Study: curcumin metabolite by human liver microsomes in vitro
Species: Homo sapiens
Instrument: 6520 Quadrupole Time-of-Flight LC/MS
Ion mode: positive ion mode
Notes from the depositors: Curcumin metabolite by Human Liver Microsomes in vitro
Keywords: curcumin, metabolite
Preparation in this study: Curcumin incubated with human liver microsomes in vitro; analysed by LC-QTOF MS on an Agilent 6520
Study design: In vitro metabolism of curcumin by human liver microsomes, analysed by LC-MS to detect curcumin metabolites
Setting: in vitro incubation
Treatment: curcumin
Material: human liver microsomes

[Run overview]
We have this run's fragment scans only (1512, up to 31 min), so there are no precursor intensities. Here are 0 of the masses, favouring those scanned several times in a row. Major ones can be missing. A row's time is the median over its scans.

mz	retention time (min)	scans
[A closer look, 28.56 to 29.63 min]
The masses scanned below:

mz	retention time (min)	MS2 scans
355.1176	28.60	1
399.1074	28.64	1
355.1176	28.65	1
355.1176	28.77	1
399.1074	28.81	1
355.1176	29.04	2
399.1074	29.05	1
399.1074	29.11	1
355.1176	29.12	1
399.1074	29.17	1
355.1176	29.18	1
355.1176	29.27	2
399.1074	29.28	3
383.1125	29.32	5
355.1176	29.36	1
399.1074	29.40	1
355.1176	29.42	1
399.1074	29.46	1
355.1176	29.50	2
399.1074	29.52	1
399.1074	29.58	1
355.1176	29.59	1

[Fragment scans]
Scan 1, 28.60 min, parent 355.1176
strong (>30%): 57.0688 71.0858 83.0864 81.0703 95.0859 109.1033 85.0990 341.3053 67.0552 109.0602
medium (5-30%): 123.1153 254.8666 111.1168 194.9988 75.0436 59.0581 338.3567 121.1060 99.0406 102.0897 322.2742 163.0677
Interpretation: Fragments with one fitting formula: 111.1168 C8H15+, 95.0859 C7H11+, 81.0703 C6H9+, 75.0436 C3H7O2+, 71.0858 C5H11+, 57.0688 C4H9+.

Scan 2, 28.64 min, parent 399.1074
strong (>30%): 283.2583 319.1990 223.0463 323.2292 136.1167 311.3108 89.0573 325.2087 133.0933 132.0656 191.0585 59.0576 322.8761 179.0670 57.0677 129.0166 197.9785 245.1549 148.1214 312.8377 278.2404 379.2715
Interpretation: Fragments with one fitting formula: 132.0656 C5H10NO3+.

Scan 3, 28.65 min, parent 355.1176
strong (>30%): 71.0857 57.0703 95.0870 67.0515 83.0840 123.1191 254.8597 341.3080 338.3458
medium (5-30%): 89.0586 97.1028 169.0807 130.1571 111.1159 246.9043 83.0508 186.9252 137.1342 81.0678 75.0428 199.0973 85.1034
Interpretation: Tentative composition C20H19O6+. Much of the strong signal is not assigned to this ion.

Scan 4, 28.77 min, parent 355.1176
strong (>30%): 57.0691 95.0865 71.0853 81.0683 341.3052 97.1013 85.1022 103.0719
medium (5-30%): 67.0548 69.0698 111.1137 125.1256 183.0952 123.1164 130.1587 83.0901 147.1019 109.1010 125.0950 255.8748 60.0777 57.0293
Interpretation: Tentative composition C20H19O6+.

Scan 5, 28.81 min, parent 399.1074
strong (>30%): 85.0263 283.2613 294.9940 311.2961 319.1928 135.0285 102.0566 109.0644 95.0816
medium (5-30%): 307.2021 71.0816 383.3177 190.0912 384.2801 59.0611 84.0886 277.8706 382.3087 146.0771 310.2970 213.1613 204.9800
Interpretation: Fragments with one fitting formula: 59.0611 C2H7N2+.

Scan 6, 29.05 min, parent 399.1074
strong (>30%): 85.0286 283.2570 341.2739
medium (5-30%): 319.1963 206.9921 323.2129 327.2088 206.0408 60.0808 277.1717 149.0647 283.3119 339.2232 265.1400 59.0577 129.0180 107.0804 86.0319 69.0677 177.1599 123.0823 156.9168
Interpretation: Tentative composition C21H19O8+. Much of the strong signal is not assigned to this ion.

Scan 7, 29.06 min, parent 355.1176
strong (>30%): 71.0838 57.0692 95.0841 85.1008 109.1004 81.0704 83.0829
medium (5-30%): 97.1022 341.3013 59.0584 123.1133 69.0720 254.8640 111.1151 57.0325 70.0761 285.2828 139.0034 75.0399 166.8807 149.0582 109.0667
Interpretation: Tentative composition C20H19O6+.

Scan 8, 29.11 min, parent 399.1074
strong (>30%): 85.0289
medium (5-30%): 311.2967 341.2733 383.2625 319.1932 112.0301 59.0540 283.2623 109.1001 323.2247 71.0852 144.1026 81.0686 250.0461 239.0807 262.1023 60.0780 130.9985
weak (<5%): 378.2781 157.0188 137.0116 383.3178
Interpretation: Tentative composition C21H19O8+. (p = 0.70).
Assigned peaks: 85.0289 = C4H5O2+; 71.0852 = C5H11+

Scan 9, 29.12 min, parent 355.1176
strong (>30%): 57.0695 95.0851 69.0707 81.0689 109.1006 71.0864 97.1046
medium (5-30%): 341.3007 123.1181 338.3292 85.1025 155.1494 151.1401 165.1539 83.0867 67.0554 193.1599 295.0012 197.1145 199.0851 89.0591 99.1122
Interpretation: Tentative composition C20H19O6+.

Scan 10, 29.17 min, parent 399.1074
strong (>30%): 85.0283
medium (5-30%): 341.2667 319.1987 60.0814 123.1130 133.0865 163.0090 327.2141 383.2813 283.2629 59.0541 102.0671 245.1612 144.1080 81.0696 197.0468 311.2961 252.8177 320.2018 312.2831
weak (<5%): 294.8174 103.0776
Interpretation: Tentative composition C21H19O8+. (p = 0.59).
Assigned peaks: 85.0283 = C4H5O2+; 81.0696 = C6H9+

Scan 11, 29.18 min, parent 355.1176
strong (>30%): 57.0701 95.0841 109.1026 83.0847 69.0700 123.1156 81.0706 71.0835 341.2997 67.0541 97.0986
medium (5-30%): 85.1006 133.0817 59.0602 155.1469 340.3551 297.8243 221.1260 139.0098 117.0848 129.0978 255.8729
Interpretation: Tentative composition C20H19O6+.

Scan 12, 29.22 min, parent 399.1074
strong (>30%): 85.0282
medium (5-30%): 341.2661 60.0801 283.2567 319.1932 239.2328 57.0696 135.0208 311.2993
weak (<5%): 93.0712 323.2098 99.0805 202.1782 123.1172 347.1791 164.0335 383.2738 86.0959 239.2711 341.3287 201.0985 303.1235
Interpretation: Tentative composition C21H19O8+. (p = 0.71).
Assigned peaks: 99.0805 = C6H11O+; 85.0282 = C4H5O2+; 57.0696 = C4H9+

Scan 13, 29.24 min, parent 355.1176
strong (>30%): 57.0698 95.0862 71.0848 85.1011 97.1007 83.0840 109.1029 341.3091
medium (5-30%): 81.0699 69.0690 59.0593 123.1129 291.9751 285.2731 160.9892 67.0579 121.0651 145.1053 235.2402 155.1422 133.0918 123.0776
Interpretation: Tentative composition C20H19O6+.

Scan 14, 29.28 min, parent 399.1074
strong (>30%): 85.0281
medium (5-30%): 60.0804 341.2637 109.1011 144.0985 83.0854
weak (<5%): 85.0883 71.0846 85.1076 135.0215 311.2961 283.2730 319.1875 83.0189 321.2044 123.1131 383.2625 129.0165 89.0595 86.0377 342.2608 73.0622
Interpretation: Tentative composition C21H19O8+. (p = 0.67).
Assigned peaks: 85.0281 = C4H5O2+; 83.0854 = C6H11+; 71.0846 = C5H11+

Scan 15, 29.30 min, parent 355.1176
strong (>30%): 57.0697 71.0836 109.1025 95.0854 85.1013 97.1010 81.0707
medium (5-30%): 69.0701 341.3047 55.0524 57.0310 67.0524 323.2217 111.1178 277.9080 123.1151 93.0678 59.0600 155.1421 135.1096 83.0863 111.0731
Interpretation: Tentative composition C20H19O6+.

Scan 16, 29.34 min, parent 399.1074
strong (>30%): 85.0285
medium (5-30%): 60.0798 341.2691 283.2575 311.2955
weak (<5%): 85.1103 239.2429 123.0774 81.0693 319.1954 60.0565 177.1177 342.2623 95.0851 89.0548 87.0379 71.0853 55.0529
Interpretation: Tentative composition C21H19O8+. A better scan would help confirm this. (p = 0.65).
Assigned peaks: 85.0285 = C4H5O2+

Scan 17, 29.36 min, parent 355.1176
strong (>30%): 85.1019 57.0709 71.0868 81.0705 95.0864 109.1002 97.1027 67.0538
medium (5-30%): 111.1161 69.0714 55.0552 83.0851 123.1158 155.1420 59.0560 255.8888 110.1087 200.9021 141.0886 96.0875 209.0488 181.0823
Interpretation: Tentative composition C20H19O6+. A better scan would help confirm this.

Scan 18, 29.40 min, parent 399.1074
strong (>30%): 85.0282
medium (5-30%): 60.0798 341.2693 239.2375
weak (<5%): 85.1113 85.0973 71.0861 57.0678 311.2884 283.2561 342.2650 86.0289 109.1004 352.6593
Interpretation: Tentative composition C21H19O8+. A better scan would help confirm this. (p = 0.66).
Assigned peaks: 85.0282 = C4H5O2+; 71.0861 = C5H11+

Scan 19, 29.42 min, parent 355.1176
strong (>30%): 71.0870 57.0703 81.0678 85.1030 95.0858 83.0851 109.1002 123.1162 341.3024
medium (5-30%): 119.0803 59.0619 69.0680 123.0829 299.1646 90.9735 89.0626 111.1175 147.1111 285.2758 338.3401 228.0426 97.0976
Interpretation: Tentative composition C20H19O6+. A better scan would help confirm this. Much of the strong signal is not assigned to this ion.

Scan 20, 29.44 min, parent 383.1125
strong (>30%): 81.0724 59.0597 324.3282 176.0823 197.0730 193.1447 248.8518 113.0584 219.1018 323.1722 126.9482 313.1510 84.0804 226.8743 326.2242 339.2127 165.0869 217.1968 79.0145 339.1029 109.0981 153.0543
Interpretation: Fragments with one fitting formula: 84.0804 C5H10N+, 59.0597 C2H7N2+.

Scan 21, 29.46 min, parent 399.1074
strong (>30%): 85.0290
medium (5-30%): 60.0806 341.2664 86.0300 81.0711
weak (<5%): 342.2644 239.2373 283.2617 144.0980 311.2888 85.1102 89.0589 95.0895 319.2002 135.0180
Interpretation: Fragments with one fitting formula: 85.0290 C4H5O2+, 60.0806 C3H10N+.

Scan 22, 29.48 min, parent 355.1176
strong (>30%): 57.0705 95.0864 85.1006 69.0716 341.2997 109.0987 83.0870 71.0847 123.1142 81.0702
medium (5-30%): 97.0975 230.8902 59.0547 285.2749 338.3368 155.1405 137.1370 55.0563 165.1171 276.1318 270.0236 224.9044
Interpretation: Tentative composition C20H19O6+. Much of the strong signal is not assigned to this ion.

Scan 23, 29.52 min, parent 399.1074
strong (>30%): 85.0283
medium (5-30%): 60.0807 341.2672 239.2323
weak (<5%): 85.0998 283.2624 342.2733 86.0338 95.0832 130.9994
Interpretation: Fragments with one fitting formula: 85.0283 C4H5O2+, 60.0807 C3H10N+.

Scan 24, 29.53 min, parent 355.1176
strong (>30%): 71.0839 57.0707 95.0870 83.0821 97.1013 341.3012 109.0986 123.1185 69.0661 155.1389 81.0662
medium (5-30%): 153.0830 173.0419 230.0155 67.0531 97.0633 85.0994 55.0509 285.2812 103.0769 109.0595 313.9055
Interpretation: Fragments with one fitting formula: 97.1013 C7H13+, 57.0707 C4H9+.

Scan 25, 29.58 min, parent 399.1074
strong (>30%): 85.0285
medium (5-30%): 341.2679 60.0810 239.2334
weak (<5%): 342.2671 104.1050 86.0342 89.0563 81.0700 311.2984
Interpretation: Fragments with one fitting formula: 85.0285 C4H5O2+, 60.0810 C3H10N+.

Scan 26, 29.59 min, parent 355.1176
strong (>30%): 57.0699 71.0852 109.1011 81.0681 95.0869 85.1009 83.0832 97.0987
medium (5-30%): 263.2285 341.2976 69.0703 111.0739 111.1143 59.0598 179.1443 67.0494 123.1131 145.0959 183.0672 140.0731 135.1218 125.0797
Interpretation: Tentative composition C20H19O6+.

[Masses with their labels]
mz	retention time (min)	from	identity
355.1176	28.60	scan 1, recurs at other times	unassigned (perhaps background, or a peak's tail)
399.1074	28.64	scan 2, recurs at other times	unassigned (perhaps background, or a peak's tail)
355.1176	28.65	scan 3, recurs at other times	tentatively C20H19O6+ (the spectrum may be mixed) (perhaps background, or a peak's tail)
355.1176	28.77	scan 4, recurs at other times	tentatively C20H19O6+ (perhaps background, or a peak's tail)
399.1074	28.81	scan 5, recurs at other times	unassigned (perhaps background, or a peak's tail)
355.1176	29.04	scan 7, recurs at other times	tentatively C20H19O6+ (perhaps background, or a peak's tail)
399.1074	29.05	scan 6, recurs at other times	tentatively C21H19O8+ (the spectrum may be mixed) (perhaps background, or a peak's tail)
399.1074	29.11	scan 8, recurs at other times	tentatively C21H19O8+ (perhaps background, or a peak's tail)
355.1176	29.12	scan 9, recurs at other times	tentatively C20H19O6+ (perhaps background, or a peak's tail)
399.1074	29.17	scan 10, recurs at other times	tentatively C21H19O8+ (perhaps background, or a peak's tail)
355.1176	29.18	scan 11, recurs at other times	tentatively C20H19O6+ (perhaps background, or a peak's tail)
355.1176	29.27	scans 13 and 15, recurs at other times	tentatively C20H19O6+ (perhaps background, or a peak's tail)
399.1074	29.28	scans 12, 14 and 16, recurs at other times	tentatively C21H19O8+ (perhaps background, or a peak's tail)
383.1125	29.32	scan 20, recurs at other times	unassigned (perhaps background, or a peak's tail)
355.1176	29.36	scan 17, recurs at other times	tentatively C20H19O6+ (perhaps background, or a peak's tail)
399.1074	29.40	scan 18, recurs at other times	tentatively C21H19O8+ (perhaps background, or a peak's tail)
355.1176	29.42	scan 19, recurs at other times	tentatively C20H19O6+ (the spectrum may be mixed) (perhaps background, or a peak's tail)
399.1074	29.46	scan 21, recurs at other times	unassigned (perhaps background, or a peak's tail)
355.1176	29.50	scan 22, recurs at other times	tentatively C20H19O6+ (the spectrum may be mixed) (perhaps background, or a peak's tail)
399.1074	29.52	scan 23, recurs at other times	unassigned (perhaps background, or a peak's tail)
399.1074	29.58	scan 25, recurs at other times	unassigned (perhaps background, or a peak's tail)
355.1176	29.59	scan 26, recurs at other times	tentatively C20H19O6+ (perhaps background, or a peak's tail)